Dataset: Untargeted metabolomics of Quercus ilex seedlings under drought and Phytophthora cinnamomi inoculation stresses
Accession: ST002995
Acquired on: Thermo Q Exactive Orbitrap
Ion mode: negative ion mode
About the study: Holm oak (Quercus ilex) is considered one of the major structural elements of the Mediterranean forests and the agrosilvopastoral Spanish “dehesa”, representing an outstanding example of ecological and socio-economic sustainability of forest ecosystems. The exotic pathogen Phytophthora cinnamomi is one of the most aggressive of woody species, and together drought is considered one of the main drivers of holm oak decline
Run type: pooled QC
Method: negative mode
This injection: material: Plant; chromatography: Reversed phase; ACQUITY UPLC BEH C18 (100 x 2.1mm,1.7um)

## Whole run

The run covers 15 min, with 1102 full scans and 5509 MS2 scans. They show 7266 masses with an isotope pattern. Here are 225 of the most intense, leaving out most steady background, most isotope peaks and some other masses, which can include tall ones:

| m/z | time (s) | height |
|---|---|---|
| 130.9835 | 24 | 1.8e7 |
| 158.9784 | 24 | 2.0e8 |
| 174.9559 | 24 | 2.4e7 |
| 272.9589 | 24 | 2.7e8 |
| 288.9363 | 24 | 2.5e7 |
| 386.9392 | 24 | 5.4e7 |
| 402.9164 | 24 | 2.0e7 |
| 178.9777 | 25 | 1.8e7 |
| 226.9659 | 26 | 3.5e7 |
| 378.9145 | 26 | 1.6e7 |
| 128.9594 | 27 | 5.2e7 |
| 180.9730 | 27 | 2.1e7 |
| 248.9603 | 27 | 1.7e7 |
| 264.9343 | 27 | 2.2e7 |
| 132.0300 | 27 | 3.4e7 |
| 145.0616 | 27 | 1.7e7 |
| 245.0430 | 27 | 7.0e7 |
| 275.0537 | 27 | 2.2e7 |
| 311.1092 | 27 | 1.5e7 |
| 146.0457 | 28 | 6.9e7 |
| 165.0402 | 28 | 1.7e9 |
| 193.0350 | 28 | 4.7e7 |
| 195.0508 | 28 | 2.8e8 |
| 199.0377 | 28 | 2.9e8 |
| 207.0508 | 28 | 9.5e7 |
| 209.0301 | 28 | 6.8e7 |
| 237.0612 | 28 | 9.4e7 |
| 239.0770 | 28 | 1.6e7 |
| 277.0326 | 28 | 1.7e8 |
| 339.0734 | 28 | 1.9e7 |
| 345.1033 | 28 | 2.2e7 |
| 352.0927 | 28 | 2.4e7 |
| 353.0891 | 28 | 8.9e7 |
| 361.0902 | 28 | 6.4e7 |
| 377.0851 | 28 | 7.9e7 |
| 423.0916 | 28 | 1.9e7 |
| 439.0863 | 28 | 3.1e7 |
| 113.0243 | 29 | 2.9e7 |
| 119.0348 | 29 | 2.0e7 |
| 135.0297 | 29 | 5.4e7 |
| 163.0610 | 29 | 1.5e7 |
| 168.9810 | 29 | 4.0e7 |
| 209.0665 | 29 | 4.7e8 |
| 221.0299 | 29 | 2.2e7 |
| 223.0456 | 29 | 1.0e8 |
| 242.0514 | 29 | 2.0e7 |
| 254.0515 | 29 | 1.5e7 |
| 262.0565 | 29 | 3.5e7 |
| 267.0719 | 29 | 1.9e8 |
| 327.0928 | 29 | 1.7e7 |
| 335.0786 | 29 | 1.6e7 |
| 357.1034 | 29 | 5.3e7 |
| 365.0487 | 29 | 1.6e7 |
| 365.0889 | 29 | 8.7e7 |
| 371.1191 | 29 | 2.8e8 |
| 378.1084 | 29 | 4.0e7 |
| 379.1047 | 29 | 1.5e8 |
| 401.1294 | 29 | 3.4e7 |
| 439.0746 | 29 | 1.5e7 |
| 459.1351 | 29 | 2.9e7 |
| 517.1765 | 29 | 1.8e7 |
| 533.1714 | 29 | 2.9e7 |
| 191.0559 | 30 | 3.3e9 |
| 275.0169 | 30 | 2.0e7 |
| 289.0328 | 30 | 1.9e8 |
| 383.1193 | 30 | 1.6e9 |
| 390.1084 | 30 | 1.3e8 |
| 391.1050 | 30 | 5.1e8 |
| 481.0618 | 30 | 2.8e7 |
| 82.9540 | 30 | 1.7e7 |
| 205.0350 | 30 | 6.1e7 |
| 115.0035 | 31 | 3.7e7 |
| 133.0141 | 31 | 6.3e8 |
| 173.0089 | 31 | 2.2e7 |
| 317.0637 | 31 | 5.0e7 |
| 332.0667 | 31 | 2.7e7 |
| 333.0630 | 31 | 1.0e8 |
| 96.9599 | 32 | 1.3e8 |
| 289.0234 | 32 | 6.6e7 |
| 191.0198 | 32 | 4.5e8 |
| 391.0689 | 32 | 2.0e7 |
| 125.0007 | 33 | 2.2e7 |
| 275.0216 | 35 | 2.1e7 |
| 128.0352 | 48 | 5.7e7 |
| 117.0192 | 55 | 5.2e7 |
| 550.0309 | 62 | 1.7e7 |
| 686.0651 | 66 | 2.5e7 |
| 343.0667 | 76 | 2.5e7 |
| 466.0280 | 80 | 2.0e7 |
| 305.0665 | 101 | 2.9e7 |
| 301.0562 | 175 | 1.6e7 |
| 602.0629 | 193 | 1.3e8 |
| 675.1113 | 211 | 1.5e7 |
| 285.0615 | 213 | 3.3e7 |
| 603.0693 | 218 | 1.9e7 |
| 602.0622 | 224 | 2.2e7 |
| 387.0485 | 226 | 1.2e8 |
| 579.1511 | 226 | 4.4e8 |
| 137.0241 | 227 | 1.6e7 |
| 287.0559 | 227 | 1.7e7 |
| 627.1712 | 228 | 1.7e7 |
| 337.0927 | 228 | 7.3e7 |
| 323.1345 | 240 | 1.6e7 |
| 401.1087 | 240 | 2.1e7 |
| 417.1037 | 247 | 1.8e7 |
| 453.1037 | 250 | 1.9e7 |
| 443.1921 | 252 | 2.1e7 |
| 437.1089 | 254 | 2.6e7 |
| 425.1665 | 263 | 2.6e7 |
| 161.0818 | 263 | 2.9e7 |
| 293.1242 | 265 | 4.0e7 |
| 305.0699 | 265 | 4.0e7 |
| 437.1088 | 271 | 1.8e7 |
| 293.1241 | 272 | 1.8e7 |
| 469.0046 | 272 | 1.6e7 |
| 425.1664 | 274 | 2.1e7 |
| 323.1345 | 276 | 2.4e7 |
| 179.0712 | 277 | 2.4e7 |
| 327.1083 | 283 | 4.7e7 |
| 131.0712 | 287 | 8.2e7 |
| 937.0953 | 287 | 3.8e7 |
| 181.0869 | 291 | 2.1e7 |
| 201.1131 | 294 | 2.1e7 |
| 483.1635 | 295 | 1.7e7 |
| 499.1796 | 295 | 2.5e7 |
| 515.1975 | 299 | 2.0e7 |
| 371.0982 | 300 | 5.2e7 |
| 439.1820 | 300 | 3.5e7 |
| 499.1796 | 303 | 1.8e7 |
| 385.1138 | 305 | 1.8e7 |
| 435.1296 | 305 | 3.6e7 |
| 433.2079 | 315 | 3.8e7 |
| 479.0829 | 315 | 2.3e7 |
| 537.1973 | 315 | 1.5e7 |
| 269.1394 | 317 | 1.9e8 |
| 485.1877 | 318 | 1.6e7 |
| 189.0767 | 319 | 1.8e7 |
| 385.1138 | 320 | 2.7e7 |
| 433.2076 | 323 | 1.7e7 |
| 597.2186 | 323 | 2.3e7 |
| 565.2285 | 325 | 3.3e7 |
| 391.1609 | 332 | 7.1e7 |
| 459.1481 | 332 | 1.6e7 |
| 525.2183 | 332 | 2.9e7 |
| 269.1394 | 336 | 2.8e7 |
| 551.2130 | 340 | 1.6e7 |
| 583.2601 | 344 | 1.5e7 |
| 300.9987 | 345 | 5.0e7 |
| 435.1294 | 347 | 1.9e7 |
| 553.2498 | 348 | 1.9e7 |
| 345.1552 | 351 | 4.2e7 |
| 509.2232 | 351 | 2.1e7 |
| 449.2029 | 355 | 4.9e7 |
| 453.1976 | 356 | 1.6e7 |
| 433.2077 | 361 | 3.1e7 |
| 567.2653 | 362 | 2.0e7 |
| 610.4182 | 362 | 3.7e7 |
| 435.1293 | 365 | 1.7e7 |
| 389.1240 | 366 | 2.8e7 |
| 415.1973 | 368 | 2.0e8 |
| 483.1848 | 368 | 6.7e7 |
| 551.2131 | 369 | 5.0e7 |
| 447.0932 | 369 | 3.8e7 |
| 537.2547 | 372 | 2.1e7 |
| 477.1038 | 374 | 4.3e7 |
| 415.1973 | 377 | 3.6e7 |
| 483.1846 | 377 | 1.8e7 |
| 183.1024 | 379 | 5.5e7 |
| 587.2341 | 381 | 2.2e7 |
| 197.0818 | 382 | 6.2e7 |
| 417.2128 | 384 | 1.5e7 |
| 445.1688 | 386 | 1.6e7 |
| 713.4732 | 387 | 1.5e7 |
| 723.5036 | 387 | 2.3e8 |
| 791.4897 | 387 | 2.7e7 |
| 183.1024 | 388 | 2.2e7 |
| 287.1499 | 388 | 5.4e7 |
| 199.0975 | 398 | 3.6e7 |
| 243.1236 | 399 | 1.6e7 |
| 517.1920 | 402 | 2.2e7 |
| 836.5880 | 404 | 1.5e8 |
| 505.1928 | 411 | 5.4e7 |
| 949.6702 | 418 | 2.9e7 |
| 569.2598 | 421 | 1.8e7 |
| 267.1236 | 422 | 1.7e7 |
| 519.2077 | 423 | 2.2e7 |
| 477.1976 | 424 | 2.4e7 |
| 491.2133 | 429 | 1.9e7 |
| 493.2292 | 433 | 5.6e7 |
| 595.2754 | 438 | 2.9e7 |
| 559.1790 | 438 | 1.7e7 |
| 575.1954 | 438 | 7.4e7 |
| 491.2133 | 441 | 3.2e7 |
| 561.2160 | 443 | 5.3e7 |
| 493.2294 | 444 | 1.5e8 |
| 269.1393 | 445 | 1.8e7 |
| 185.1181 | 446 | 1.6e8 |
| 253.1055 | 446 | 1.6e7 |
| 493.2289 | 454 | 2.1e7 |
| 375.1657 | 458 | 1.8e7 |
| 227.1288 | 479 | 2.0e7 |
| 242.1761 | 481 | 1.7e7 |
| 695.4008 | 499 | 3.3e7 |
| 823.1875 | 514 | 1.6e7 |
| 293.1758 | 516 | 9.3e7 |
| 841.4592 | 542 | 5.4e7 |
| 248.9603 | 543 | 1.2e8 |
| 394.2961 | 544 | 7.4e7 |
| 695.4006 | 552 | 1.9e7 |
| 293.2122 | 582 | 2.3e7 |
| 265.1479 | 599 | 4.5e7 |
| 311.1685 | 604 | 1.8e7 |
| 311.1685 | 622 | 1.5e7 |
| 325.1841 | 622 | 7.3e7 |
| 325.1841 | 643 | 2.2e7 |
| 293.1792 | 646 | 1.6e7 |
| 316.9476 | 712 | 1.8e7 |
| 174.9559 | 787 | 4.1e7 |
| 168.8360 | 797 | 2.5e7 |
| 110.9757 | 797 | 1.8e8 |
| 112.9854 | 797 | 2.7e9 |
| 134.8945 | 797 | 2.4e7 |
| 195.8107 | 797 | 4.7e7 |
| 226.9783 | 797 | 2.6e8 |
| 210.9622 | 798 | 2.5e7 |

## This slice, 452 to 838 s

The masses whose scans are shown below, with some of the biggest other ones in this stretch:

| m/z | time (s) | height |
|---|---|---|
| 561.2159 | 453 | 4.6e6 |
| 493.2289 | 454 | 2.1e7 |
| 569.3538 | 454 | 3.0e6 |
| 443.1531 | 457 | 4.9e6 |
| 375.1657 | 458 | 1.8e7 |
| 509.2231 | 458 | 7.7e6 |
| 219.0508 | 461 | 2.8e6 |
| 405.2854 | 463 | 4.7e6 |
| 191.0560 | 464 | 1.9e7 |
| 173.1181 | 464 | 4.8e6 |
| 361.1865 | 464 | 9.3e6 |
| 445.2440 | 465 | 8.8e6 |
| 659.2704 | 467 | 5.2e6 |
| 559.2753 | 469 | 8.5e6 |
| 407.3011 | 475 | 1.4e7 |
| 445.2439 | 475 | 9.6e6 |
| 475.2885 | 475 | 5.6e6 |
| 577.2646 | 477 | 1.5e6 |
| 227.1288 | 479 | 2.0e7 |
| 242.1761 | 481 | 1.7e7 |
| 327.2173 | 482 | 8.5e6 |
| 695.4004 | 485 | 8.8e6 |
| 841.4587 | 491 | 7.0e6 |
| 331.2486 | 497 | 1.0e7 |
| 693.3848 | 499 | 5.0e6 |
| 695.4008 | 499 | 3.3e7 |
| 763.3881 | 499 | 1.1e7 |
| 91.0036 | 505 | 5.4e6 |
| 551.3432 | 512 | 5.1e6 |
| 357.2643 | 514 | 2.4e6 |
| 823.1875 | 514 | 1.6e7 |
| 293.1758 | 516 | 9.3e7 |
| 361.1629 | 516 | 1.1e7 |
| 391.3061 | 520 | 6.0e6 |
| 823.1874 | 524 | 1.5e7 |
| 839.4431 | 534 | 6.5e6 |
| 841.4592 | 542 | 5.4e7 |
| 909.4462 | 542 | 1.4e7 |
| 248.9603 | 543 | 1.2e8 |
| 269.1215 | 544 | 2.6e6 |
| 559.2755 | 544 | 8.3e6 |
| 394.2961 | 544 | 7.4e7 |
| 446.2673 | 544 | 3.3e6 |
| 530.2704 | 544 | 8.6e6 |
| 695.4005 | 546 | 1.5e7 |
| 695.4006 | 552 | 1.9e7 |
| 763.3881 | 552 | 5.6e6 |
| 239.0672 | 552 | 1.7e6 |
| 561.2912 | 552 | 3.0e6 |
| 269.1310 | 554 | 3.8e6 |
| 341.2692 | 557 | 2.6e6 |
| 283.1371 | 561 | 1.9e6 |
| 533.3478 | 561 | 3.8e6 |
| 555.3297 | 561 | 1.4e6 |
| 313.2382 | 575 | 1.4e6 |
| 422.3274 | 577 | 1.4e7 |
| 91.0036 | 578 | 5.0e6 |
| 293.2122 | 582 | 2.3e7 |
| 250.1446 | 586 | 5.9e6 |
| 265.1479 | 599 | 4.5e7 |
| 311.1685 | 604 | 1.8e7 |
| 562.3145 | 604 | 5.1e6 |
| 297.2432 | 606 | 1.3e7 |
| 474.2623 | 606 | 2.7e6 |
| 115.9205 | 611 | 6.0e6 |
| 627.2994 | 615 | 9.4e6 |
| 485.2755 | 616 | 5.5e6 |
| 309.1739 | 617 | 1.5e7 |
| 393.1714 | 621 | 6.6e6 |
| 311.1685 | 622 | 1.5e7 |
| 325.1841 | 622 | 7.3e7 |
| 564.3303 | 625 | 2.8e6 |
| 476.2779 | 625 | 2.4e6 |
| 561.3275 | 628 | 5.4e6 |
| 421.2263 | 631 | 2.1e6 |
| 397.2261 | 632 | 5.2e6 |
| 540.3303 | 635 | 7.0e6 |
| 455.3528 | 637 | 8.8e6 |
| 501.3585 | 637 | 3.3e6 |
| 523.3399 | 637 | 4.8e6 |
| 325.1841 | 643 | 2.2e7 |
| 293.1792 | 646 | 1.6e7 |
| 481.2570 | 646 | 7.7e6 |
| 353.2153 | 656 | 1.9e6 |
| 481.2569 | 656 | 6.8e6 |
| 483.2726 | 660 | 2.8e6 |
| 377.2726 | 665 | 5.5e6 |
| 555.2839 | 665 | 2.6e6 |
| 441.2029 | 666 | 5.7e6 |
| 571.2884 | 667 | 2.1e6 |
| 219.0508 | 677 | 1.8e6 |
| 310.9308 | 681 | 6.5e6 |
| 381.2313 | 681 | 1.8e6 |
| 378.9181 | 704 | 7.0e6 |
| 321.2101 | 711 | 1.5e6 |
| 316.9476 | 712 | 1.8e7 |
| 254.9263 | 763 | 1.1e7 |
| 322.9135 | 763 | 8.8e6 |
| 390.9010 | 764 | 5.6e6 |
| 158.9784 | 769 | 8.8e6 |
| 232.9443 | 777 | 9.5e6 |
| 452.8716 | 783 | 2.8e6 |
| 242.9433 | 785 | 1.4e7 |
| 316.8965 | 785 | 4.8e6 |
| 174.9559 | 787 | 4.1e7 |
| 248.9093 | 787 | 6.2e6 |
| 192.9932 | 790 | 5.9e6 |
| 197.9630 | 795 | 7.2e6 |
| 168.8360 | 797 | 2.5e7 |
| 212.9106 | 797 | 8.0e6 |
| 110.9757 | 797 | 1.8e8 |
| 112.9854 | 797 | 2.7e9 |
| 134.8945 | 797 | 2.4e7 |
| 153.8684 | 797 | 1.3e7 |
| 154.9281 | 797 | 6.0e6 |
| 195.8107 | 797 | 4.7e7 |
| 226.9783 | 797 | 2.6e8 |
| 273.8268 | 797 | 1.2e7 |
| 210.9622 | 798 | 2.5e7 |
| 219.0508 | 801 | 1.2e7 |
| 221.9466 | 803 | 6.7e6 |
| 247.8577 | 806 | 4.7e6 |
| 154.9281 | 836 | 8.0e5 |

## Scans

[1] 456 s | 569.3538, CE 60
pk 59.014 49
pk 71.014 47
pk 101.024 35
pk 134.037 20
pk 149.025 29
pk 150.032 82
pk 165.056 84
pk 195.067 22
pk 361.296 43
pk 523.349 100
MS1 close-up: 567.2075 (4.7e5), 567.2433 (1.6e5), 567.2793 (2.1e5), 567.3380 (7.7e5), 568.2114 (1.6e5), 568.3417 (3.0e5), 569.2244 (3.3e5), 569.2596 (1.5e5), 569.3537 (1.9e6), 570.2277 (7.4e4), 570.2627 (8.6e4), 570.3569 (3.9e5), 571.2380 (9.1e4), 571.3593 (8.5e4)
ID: Fragment formulas: 523.349 C26H51O10-, 361.296 C20H41O5-, 165.056 C9H9O3-, 101.024 C4H5O3-, 71.014 C3H3O2-, 59.014 C2H3O2-. Ion formula C27H53O12-; adduct and structure open.

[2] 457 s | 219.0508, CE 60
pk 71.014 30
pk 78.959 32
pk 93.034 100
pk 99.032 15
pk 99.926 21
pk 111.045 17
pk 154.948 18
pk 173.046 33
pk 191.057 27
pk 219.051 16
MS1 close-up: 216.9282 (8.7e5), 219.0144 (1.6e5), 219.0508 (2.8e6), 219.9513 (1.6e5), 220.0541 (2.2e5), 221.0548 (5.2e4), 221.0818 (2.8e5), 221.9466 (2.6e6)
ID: Fragment formulas: 191.057 C7H11O6-, 173.046 C7H9O5-, 111.045 C6H7O2-, 93.034 C6H5O-, 71.014 C3H3O2-. Ion formula C8H11O7-; adduct and structure open.

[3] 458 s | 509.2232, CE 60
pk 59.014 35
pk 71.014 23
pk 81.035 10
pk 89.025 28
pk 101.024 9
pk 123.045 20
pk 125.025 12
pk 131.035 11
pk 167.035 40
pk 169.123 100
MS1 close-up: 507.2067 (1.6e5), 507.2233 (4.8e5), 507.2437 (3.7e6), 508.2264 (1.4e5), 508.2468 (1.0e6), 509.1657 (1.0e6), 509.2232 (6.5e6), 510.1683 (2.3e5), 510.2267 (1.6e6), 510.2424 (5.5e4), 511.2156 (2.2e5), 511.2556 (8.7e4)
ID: Assigned ions: 169.123 C10H17O2-, 167.035 C8H7O4-, 59.014 C2H3O2-. Ion formula C22H37O13-; adduct and structure open.

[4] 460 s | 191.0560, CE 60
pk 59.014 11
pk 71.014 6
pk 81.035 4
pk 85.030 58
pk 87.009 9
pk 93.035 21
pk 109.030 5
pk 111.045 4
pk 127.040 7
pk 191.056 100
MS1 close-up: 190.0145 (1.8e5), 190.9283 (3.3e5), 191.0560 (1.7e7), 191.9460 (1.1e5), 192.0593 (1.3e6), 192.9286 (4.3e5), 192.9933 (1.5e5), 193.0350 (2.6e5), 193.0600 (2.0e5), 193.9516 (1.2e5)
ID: Fragment formulas: 93.035 C6H5O-, 87.009 C3H3O3-, 85.030 C4H5O2-, 59.014 C2H3O2-. C7H12O6, seen as [M-H]-. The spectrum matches Quinic acid, O=C(O)C1(O)CC(O)C(O)C(O)C1 (MSI level 2).

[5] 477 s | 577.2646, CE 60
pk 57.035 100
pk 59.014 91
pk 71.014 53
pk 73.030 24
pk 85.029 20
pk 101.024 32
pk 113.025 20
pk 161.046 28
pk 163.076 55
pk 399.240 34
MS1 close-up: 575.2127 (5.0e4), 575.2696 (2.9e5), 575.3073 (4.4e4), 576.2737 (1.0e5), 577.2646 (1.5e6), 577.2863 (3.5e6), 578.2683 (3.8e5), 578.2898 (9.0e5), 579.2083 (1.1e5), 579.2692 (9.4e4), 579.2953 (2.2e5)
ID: Fragment formulas: 163.076 C10H11O2-, 59.014 C2H3O2-, 57.035 C3H5O-. Tentative composition C30H41O11-. The spectrum may be mixed.

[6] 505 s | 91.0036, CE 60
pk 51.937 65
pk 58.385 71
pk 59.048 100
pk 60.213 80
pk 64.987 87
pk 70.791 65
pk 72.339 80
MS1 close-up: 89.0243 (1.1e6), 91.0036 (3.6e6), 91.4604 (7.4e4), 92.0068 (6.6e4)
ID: Tentative composition C2H3O4-. Much of the strong signal is not assigned to this ion.

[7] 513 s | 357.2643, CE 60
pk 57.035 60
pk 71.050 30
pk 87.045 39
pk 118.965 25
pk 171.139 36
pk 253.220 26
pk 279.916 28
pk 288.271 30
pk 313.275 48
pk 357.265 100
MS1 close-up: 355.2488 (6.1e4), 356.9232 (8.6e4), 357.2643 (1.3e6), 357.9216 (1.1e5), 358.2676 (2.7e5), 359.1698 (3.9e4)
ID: Mass differences fit CO2 to 313.275. Assigned ions: 313.275 C19H37O3-, 171.139 C10H19O2-, 87.045 C4H7O2-, 57.035 C3H5O-. Tentative composition C20H37O5-.

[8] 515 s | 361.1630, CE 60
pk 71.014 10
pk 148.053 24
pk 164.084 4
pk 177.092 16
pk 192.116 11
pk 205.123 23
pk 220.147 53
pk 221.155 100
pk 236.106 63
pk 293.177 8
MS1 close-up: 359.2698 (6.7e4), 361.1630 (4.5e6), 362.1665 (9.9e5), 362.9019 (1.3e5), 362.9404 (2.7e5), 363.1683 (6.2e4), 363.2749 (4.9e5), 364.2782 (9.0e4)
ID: Tentatively CC(C)(C)C1=CC(O)(CCC(=O)O)C=C(C(C)(C)C)C1=O (C17H26O4, [M-H+HCOONa]-). This ion alone may not settle the call.

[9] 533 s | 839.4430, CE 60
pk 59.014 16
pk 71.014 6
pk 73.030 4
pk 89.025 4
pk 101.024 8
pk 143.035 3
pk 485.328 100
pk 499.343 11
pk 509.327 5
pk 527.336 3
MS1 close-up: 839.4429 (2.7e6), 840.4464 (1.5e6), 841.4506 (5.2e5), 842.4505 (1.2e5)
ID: Assigned product ions: 485.328 C30H45O5-, 59.014 C2H3O2-. Likely formula C42H66O14 ([M+HCOO]-, ion C43H67O16-).
Possible structures for C42H66O14 [M+HCOO]- (probability): CC1OC(OC2C(OC(=O)C34CCC(C)(C)C(O)C3C3=CCC5C6(C)CC(O)C(=O)C(C)(C)C6CCC5(C)C3(C)CC4)OC(CO)C(O)C2O)C(O)C(O)C1O (in silico) (0.13); CC1OC(OC2C(CO)OC(OC(=O)C34CCC(C)(C)C(O)C3C3=CCC5C6(C)CC(O)C(=O)C(C)(C)C6CCC5(C)C3(C)CC4)C(O)C2O)C(O)C(O)C1O (0.12); none of these (0.75)

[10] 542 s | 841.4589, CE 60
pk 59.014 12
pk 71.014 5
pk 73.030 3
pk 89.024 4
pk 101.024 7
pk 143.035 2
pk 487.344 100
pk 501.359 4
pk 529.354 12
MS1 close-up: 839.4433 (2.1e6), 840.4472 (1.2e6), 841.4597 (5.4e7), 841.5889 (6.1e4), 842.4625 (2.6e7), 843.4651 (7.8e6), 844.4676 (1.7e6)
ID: Peaks explained: 529.354 C32H49O6-, 487.344 C30H47O5-, 59.014 C2H3O2-. [M+HCOO]- of C42H68O14; a weak lead is CC1OC(OC2C(OC(=O)C34CCC(C)(C)CC3C3=CCC5C6(C)CC(O)C(O)C(C)(CO)C6CCC5(C)C3(C)CC4)OC(CO)C(O)C2O)C(O)C(O)C1O or something close to it. Likely class: Prenol lipids.

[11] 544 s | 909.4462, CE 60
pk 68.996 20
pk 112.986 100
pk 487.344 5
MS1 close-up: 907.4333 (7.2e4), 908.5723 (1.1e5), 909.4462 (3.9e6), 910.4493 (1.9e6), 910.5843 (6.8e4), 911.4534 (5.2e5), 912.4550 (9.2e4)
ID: Elutes with scan 10, and together they fit one molecule, C42H68O14, as [M+HCOO]- there and [M+HCOO+HCOONa]- here. The ion is then C44H70NaO18-.

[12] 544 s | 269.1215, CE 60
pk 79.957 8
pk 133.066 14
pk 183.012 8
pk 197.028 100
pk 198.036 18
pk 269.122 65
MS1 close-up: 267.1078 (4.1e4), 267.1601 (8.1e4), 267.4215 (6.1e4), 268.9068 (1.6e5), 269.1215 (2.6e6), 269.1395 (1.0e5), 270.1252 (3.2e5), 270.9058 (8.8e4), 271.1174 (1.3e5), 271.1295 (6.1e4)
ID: Peaks explained: 197.028 C9H9O3S-, 183.012 C8H7O3S-, 133.066 C9H9O-. Likely formula C14H22O3S ([M-H]-, ion C14H21O3S-). Likely class: Benzene and substituted derivatives.
Possible structures for C14H22O3S [M-H]- (probability): 4-(2,4,4-trimethylpentan-2-yl)benzenesulfonic acid, CC(C)(C)CC(C)(C)c1ccc(S(=O)(=O)O)cc1 (0.19); 4-(2-methylheptan-2-yl)benzenesulfonic acid, CCCCCC(C)(C)c1ccc(S(=O)(=O)O)cc1 (0.13); none of these (0.68)

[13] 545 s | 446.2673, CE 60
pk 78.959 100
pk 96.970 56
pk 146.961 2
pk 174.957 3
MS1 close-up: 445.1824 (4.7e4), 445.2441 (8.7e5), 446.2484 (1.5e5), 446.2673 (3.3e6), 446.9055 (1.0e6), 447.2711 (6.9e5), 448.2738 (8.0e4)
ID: Fragments: 96.970 H2O4P-, 78.959 O3P-. Ion C22H41NO6P-; neutral C22H42NO6P, RDBE 3; structure open.

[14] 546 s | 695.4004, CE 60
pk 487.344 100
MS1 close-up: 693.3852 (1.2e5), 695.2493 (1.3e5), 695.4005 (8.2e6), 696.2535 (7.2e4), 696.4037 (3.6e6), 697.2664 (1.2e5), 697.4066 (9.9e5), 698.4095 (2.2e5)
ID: Likely formula C36H58O10 ([M+HCOO]-, ion C37H59O12-).
Possible structures for C36H58O10 [M+HCOO]- (probability): Pedunculoside, CC1CCC2(C(=O)OC3OC(CO)C(O)C(O)C3O)CCC3(C)C(=CCC4C5(C)CCC(O)C(C)(CO)C5CCC43C)C2C1(C)O (0.19); Rosamultin, CC1CCC2(C(=O)OC3OC(CO)C(O)C(O)C3O)CCC3(C)C(=CCC4C5(C)CC(O)C(O)C(C)(C)C5CCC43C)C2C1(C)O (0.09); none of these (0.72)

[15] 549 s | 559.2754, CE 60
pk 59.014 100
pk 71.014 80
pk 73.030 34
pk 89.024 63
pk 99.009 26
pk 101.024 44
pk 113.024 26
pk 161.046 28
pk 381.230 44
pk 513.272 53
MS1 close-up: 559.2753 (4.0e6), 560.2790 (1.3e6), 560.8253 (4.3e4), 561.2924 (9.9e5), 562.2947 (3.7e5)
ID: Level 3: related to the [M+HCOO]- ion of [(1S,5R)-6,6-Dimethylbicyclo[3.1.1]hept-2-en-2-yl]methyl 6-O-alpha-L-arabinopyranosyl-beta-D-glucopyranoside, CC1(C)C2CC=C(COC3OC(COC4OCC(O)C(O)C4O)C(O)C(O)C3O)C1C2, with +C5H8 (+68.0626 Da). Likely C26H42O10, observed as [M+HCOO]-. The scaffold is a hypothesis.

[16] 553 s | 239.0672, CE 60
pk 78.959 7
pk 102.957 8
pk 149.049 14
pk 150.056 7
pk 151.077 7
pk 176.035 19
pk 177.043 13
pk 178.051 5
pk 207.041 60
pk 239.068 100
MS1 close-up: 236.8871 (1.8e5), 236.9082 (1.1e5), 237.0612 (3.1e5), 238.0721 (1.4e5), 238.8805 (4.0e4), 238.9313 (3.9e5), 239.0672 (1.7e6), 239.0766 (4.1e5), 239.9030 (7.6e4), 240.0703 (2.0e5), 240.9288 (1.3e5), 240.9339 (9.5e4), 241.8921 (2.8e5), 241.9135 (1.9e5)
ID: Likely formula C10H12N2O5 ([M-H]-, ion C10H11N2O5-). Likely class: Phenols.
Possible structures for C10H12N2O5 [M-H]- (probability): Dinoterb, CC(C)(C)c1cc([N+](=O)[O-])cc([N+](=O)[O-])c1O (0.22); 4-tert-butyl-2,6-dinitrophenol, CC(C)(C)c1cc([N+](=O)[O-])c(O)c([N+](=O)[O-])c1 (0.04); none of these (0.74)

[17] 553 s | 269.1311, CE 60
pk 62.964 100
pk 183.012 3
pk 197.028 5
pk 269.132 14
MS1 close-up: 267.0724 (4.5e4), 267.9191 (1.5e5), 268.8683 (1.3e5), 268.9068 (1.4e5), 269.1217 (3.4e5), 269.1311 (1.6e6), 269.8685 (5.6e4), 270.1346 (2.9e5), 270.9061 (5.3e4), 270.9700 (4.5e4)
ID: Ion formula C14H22O3P-; adduct and structure open. Likely class: Benzene and substituted derivatives.
Possible structures for C14H23O3P [M-H]- (probability): (2,4-ditert-butylphenyl) dihydrogen phosphite, CC(C)(C)c1ccc(OP(O)O)c(C(C)(C)C)c1 (0.09); (3,5-ditert-butylphenyl) dihydrogen phosphite, CC(C)(C)c1cc(OP(O)O)cc(C(C)(C)C)c1 (0.07); (2,6-ditert-butylphenyl) dihydrogen phosphite, CC(C)(C)c1cccc(C(C)(C)C)c1OP(O)O (0.04); none of these (0.80)

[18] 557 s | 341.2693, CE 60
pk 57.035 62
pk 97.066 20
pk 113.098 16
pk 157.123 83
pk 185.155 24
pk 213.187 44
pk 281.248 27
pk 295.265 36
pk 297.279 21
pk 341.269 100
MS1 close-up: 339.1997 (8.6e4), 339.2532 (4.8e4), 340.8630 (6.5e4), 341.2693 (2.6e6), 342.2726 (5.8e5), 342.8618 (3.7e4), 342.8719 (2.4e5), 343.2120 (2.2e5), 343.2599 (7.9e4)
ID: Fragment formulas: 295.265 C19H35O2-, 281.248 C18H33O2-, 213.187 C13H25O2-, 185.155 C11H21O2-, 157.123 C9H17O2-, 57.035 C3H5O-. Ion formula C20H37O4-; adduct and structure open.

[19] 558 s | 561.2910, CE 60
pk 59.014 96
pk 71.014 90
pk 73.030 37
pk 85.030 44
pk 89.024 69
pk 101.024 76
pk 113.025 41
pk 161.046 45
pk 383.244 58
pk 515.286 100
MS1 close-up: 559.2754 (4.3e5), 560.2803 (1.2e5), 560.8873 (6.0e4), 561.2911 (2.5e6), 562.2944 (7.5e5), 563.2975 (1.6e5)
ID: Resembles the [M+HCOO]- spectrum of Linalyl beta-vicianoside (C=CC(C)(CCC=C(C)C)OC1OC(COC2OCC(O)C(O)C2O)C(O)C(O)C1O, m/z 493.2291); the precursor differs by +C5H8. That gives C26H44O10 ([M+HCOO]-). The link is tentative.

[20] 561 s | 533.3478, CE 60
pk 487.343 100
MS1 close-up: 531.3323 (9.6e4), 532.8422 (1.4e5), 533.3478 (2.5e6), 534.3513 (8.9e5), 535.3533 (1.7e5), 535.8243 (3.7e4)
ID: Ion formula C31H49O7-; adduct and structure open. Likely class: Prenol lipids.

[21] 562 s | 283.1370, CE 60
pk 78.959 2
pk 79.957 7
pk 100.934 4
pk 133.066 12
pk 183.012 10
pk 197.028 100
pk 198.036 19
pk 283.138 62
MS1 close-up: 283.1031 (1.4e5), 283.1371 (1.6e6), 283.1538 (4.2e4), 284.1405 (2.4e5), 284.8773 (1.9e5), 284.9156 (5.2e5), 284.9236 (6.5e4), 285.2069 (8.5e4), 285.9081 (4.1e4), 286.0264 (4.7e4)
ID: Peaks explained: 197.028 C9H9O3S-, 183.012 C8H7O3S-, 133.066 C9H9O-. Likely formula C15H24O3S ([M-H]-, ion C15H23O3S-). Likely class: Benzene and substituted derivatives.
Possible structures for C15H24O3S [M-H]- (probability): CCCCCCC(C)(C)c1ccc(S(=O)(=O)O)cc1 (in silico) (0.17); none of these (0.83)

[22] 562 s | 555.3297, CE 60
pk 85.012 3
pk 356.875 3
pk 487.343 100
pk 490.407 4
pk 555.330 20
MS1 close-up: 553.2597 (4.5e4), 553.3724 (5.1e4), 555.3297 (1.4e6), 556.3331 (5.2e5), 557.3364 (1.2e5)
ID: Ion formula C31H48NaO7-; adduct and structure open. This ion alone may not settle the call.

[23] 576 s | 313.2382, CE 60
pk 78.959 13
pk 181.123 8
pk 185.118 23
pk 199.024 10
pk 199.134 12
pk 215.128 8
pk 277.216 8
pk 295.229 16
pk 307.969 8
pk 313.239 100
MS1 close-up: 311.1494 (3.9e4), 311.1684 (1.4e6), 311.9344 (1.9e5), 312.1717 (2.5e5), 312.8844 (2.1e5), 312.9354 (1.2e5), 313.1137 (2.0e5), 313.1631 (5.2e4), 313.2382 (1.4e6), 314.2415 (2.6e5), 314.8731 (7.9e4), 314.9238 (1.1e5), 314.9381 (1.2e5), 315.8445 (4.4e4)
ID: Fragments: 295.229 C18H31O3-, 215.128 C11H19O4-, 199.134 C11H19O3-, 185.118 C10H17O3-. Likely formula C18H34O4 ([M-H]-, ion C18H33O4-).
Possible structures for C18H34O4 [M-H]- (probability): CCCCCCC1OC1C(O)CCCCCCCCC(=O)O (in silico) (0.09); none of these (0.91)

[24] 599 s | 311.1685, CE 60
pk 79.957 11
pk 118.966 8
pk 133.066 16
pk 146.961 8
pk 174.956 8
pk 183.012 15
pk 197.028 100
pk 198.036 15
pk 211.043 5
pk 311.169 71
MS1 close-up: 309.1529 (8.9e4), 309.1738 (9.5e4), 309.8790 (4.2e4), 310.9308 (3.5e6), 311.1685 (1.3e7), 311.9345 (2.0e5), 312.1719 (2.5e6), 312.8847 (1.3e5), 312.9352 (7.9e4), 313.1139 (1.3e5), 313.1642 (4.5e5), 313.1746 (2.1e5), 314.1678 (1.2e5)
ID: Fragments: 197.028 C9H9O3S-, 183.012 C8H7O3S-, 133.066 C9H9O-. Ion formula C17H27O3S-; adduct and structure open. Likely class: Benzene and substituted derivatives.

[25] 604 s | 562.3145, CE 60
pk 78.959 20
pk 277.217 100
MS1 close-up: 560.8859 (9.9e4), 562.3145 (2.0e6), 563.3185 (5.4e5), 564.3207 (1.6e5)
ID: Fragments: 277.217 C18H29O2-, 78.959 O3P-. Ion formula C27H49NO9P-; adduct and structure open. Likely class: Glycerophospholipids.

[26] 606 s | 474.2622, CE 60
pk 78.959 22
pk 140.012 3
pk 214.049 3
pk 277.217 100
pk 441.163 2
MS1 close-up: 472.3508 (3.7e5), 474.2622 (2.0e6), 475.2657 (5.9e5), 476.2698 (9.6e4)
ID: Fragment formulas: 277.217 C18H29O2-, 78.959 O3P-. LPE 18:3, C23H42NO7P, [M-H]-; lysophosphatidylethanolamine by its class-specific fragments. The chain is known only by its carbons and double bonds.

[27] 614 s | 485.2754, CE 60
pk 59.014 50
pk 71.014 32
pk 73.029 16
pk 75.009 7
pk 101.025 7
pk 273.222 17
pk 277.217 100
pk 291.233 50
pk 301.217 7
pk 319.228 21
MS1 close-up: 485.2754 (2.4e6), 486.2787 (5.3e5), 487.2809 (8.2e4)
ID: Ion formula C25H41O9-; adduct and structure open.

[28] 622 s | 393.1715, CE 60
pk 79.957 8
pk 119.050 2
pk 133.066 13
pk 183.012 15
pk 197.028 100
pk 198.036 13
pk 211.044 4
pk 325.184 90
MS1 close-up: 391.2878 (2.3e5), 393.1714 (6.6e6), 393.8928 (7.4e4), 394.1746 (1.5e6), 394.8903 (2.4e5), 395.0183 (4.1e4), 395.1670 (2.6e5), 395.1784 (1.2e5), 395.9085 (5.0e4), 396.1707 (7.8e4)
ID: Likely formula C18H30O3S ([M-H+HCOONa]-, ion C19H30NaO5S-). This ion alone may not settle the call.

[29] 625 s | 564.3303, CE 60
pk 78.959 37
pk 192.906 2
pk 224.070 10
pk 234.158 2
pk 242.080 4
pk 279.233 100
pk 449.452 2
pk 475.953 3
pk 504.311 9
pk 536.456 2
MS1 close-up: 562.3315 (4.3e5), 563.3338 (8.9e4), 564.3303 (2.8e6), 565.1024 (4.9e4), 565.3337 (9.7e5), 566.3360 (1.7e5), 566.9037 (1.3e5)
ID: Fragments are those of a lysophosphatidylcholine. Mass fits LPC 18:2, C26H50NO7P, as [M+HCOO]-. The chain is known only by its carbons and double bonds.

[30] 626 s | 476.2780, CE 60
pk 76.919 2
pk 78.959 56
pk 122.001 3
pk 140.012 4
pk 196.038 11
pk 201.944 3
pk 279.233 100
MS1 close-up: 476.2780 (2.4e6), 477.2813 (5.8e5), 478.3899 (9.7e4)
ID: Fragment formulas: 279.233 C18H31O2-, 196.038 C5H11NO5P-, 140.012 C2H7NO4P-, 78.959 O3P-. [M-H]- of LPE 18:2, C23H44NO7P (rule-based lipid annotation).

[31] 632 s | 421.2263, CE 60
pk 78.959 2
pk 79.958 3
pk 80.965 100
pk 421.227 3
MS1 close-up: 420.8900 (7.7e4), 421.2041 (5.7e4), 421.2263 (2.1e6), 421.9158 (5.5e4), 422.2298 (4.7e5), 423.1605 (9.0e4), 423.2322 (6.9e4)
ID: Likely formula C20H38O7S ([M-H]-, ion C20H37O7S-). Likely class: Fatty Acyls.

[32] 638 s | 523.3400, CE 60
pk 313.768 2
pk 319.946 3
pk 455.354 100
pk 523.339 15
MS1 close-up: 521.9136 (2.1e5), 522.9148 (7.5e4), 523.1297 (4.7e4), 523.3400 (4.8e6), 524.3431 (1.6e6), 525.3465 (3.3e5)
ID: Ion formula C31H48NaO5-; adduct and structure open. This ion alone may not settle the call.

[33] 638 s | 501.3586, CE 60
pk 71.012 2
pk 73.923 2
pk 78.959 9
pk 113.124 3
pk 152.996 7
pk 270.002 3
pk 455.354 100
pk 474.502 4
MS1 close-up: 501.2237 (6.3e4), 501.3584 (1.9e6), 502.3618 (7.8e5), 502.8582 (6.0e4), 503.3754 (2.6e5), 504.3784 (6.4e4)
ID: Ion formula C31H49O5-; adduct and structure open. Likely class: Prenol lipids.

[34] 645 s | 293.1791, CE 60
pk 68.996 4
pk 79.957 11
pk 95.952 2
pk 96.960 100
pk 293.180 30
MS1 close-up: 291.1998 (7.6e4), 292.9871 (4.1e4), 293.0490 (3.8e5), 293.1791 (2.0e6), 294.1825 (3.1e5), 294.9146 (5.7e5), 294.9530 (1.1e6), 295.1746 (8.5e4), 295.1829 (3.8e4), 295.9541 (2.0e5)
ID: Likely formula C14H30O4S ([M-H]-, ion C14H29O4S-). Likely class: Organic sulfuric acids and derivatives.

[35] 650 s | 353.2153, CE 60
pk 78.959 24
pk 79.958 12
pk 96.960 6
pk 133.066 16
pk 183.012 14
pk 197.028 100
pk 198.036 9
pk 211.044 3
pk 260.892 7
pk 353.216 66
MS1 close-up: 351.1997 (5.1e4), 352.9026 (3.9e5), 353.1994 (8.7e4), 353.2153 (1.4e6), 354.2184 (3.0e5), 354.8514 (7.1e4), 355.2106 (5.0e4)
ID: Assigned ions: 197.028 C9H9O3S-, 183.012 C8H7O3S-, 133.066 C9H9O-. Likely formula C20H34O3S ([M-H]-, ion C20H33O3S-). Likely class: Benzene and substituted derivatives.

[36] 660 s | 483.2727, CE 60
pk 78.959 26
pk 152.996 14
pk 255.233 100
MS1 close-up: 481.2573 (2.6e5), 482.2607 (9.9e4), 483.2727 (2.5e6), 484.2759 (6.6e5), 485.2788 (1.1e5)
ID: Fragment formulas: 255.233 C16H31O2-, 78.959 O3P-. [M-H]- of LPG 16:0, C22H45O9P (rule-based lipid annotation).

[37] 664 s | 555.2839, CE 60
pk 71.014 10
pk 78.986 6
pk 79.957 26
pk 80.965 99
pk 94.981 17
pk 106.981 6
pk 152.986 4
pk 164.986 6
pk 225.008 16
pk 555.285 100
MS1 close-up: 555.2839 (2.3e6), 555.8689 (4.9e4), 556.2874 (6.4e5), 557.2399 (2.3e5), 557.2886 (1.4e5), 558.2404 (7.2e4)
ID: Fragment formulas: 225.008 C6H9O7S-, 164.986 C4H5O5S-, 94.981 CH3O3S-, 80.965 HO3S-, 78.986 CH3O2S-, 71.014 C3H3O2-. Ion formula C25H47O11S-; adduct and structure open. Likely class: Glycerolipids.

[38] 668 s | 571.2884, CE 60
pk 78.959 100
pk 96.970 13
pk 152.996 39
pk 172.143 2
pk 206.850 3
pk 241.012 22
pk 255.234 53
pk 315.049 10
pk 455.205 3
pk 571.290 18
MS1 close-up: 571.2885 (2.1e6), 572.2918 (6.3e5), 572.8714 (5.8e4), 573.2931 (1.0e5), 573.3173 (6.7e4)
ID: Peaks explained: 255.234 C16H31O2-, 152.996 C3H6O5P-, 78.959 O3P-. LPI 16:0, C25H49O12P, [M-H]-; lysophosphatidylinositol by its class-specific fragments.

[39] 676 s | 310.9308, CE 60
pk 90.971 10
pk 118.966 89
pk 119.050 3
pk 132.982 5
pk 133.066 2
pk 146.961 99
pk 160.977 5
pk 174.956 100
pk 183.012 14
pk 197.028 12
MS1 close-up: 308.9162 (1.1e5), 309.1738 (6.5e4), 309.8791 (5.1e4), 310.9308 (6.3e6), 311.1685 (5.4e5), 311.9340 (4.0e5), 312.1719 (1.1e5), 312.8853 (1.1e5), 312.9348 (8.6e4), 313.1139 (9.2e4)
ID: Likely inorganic or metal-containing ion.

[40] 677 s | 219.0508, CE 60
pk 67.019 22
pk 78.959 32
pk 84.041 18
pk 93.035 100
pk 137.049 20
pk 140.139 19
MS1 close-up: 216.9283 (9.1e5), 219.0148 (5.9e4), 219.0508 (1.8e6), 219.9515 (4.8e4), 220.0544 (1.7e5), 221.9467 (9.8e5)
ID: Ion formula C8H11O7-; adduct and structure open. A better scan would help confirm this.

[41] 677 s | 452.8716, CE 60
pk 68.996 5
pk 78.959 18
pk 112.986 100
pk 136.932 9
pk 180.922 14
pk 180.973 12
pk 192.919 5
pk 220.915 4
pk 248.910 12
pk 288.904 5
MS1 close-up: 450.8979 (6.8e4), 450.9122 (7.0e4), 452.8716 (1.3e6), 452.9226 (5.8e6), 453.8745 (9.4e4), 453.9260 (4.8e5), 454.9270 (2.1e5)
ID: Likely inorganic or metal-containing ion. The spectrum may be mixed.

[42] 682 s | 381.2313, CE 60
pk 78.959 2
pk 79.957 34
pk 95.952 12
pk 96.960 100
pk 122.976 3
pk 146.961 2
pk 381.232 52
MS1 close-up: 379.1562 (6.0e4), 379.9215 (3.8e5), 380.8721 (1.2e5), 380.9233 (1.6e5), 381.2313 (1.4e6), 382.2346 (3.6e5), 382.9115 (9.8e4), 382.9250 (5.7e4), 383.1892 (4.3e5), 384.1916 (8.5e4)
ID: [M-H]- of C18H38O6S; a weak lead is 2-(2-tetradecoxyethoxy)ethyl hydrogen sulfate, CCCCCCCCCCCCCCOCCOCCOS(=O)(=O)O or something close to it.

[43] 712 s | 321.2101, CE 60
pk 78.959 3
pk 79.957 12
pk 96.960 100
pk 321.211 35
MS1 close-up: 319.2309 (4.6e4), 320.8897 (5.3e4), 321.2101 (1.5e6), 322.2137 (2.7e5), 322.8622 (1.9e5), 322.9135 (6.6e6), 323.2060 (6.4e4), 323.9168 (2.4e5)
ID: Likely formula C16H34O4S ([M-H]-, ion C16H33O4S-). Likely class: Organic sulfuric acids and derivatives.
Possible structures for C16H34O4S [M-H]- (probability): Hexadecyl sulfate, CCCCCCCCCCCCCCCCOS(=O)(=O)O (0.05); 2-hexyldecyl hydrogen sulfate, CCCCCCCCC(CCCCCC)COS(=O)(=O)O (0.05); none of these (0.90)

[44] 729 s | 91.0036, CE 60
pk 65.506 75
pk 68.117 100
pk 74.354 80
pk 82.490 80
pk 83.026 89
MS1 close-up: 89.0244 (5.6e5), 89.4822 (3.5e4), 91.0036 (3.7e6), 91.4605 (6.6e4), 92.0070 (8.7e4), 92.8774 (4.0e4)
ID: Tentative composition C2H3O4-. A better scan would help confirm this. Much of the strong signal is not assigned to this ion.

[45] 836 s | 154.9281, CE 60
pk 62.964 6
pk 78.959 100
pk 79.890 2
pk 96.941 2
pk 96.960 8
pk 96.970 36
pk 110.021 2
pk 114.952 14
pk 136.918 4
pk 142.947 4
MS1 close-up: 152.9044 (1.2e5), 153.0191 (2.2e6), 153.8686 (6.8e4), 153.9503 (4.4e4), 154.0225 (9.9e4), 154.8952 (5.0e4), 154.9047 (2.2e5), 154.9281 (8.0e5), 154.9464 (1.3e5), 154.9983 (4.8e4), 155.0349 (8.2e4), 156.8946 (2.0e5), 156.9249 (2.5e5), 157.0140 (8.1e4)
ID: Likely inorganic or metal-containing ion.

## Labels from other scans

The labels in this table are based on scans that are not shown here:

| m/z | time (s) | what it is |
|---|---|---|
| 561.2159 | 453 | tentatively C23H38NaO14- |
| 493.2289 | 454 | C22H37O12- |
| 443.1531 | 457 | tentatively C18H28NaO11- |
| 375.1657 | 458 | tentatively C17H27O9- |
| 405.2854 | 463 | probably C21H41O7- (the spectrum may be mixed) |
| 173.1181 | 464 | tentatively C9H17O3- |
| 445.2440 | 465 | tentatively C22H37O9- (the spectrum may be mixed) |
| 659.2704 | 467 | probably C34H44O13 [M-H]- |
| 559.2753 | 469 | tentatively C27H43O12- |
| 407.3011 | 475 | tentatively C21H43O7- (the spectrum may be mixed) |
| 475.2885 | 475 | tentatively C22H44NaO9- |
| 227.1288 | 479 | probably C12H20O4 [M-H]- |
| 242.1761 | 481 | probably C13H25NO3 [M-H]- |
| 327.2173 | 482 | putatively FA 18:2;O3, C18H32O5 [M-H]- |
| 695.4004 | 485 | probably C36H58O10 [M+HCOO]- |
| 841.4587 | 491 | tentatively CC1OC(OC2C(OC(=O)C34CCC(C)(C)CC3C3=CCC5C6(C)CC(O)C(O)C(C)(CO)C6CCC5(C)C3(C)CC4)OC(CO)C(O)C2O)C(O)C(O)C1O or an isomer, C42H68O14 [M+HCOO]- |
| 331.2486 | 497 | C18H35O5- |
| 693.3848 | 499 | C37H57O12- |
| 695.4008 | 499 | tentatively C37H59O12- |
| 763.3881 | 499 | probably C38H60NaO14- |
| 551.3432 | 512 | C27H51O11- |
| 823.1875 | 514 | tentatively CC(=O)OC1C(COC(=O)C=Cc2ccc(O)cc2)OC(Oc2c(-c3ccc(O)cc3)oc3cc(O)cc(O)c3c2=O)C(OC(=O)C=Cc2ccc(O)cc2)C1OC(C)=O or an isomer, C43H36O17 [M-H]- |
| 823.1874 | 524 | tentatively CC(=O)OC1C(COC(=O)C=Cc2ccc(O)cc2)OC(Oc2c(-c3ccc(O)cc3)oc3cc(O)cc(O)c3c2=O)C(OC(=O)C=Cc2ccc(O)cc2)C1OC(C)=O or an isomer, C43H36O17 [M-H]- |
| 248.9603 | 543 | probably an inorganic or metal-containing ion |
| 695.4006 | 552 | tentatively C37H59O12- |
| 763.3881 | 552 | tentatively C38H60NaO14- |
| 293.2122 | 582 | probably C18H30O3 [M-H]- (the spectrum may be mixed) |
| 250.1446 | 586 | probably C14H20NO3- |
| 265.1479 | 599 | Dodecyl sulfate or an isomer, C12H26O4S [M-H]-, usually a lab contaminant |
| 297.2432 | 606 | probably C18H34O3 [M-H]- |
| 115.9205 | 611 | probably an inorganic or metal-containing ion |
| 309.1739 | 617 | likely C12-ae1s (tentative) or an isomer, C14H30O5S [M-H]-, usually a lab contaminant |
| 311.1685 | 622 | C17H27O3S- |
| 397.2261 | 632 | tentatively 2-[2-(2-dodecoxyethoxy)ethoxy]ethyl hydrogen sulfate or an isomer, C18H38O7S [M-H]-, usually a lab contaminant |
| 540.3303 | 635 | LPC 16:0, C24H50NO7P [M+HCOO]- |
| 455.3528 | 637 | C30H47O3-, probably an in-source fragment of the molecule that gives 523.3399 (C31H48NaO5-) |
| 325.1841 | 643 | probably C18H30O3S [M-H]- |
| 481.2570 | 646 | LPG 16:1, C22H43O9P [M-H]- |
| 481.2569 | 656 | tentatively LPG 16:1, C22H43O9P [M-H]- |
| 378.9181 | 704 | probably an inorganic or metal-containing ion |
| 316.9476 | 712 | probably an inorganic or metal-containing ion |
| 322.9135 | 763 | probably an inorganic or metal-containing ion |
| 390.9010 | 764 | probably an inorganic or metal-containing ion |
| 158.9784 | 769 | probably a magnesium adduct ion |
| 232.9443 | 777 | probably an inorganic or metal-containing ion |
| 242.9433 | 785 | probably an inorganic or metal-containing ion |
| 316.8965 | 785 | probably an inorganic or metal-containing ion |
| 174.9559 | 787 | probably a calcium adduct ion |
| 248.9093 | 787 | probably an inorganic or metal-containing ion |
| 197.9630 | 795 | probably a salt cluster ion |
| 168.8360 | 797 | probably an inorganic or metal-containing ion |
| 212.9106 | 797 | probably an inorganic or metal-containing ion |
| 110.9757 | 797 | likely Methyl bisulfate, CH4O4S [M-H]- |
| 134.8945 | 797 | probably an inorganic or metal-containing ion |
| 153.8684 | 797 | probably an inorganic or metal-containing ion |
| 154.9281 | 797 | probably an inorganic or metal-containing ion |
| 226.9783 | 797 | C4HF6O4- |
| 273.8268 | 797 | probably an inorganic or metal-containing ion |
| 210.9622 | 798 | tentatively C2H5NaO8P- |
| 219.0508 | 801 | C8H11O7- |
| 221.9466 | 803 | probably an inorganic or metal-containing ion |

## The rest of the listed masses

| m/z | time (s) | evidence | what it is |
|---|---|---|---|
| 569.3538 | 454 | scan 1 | C27H53O12- |
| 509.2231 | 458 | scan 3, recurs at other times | C22H37O13- (perhaps background, or a peak's tail) |
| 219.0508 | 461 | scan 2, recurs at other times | C8H11O7- (perhaps background, or a peak's tail) |
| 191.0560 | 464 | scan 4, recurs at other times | putatively Quinic acid, C7H12O6 [M-H]- (perhaps background, or a peak's tail) |
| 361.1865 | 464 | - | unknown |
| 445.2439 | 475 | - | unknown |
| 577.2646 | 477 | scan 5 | tentatively C30H41O11- (the spectrum may be mixed) |
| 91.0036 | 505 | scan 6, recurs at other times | tentatively C2H3O4- (the spectrum may be mixed) (perhaps background, or a peak's tail) |
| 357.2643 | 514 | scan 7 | tentatively C20H37O5- |
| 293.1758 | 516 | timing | probably [M-H]- of the molecule that gives 361.1629 (tentatively CC(C)(C)C1=CC(O)(CCC(=O)O)C=C(C(C)(C)C)C1=O), usually a lab contaminant |
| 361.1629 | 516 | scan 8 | tentatively CC(C)(C)C1=CC(O)(CCC(=O)O)C=C(C(C)(C)C)C1=O, C17H26O4 [M-H+HCOONa]-, usually a lab contaminant |
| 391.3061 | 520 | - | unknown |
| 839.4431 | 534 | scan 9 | probably C42H66O14 [M+HCOO]- |
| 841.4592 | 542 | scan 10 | tentatively CC1OC(OC2C(OC(=O)C34CCC(C)(C)CC3C3=CCC5C6(C)CC(O)C(O)C(C)(CO)C6CCC5(C)C3(C)CC4)OC(CO)C(O)C2O)C(O)C(O)C1O or an isomer, C42H68O14 [M+HCOO]- |
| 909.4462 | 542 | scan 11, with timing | probably [M+HCOO+HCOONa]- of the molecule that gives 841.4592 (C42H68O14) |
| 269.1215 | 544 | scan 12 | probably C14H22O3S [M-H]- |
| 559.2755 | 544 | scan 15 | probably C26H42O10 [M+HCOO]- |
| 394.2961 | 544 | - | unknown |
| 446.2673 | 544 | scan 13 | C22H41NO6P- |
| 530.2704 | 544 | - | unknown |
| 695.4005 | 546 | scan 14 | probably C36H58O10 [M+HCOO]- |
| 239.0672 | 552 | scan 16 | probably C10H12N2O5 [M-H]- |
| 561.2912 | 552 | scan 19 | probably C26H44O10 [M+HCOO]- |
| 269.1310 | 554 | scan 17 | C14H22O3P- |
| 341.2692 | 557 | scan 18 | C20H37O4- |
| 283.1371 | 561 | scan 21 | probably C15H24O3S [M-H]- |
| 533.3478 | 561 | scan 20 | C31H49O7- |
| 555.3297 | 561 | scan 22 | probably C31H48NaO7- |
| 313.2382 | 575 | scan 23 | probably C18H34O4 [M-H]- |
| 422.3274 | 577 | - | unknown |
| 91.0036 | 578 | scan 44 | tentatively C2H3O4- (the spectrum may be mixed) |
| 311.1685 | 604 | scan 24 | C17H27O3S- |
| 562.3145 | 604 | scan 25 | C27H49NO9P- |
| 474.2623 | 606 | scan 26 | LPE 18:3, C23H42NO7P [M-H]- |
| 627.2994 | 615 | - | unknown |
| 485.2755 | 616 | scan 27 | C25H41O9- |
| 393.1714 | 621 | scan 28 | probably C18H30O3S [M-H+HCOONa]- |
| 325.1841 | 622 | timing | probably [M-H]- of the molecule that gives 393.1714 (C18H30O3S) |
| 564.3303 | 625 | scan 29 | LPC 18:2, C26H50NO7P [M+HCOO]- |
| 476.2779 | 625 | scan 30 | LPE 18:2, C23H44NO7P [M-H]- |
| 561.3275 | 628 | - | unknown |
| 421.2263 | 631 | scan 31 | probably C20H38O7S [M-H]- |
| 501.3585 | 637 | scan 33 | C31H49O5-, which with 523.3399 fits [M+HCOO]- of C30H48O3 |
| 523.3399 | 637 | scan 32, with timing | probably [M-H+HCOONa]- of the molecule that gives 501.3585 (C30H48O3) |
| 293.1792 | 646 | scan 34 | probably C14H30O4S [M-H]- |
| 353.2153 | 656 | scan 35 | probably C20H34O3S [M-H]- |
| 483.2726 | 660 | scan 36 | LPG 16:0, C22H45O9P [M-H]- |
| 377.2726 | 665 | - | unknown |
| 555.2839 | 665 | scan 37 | C25H47O11S- |
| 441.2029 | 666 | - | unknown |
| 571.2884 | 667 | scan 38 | LPI 16:0, C25H49O12P [M-H]- |
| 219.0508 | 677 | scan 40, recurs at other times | probably C8H11O7- (perhaps background, or a peak's tail) |
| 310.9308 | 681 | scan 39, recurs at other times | probably an inorganic or metal-containing ion (perhaps background, or a peak's tail) |
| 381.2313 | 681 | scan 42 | tentatively 2-(2-tetradecoxyethoxy)ethyl hydrogen sulfate or an isomer, C18H38O6S [M-H]-, usually a lab contaminant |
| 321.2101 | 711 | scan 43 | probably C16H34O4S [M-H]- |
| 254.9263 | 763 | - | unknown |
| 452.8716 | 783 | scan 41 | probably an inorganic or metal-containing ion |
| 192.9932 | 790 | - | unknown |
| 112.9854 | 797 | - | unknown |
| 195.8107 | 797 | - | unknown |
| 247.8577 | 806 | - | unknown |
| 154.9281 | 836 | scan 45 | probably an inorganic or metal-containing ion |

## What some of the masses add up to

- At 516 s, 2 masses probably come from one molecule, tentatively CC(C)(C)C1=CC(O)(CCC(=O)O)C=C(C(C)(C)C)C1=O (C17H26O4), usually a lab contaminant: 361.1629 [M-H+HCOONa]- and 293.1758 [M-H]-.
- At 542 s, 2 masses probably come from one molecule, tentatively CC1OC(OC2C(OC(=O)C34CCC(C)(C)CC3C3=CCC5C6(C)CC(O)C(O)C(C)(CO)C6CCC5(C)C3(C)CC4)OC(CO)C(O)C2O)C(O)C(O)C1O or an isomer (C42H68O14): 841.4592 [M+HCOO]- and 909.4462 [M+HCOO+HCOONa]-.
- At 621 s, 2 masses probably come from one molecule, C18H30O3S: 393.1714 [M-H+HCOONa]- and 325.1841 [M-H]-.
- At 637 s, 2 masses probably come from one molecule, C30H48O3: 501.3585 [M+HCOO]- and 523.3399 [M-H+HCOONa]-.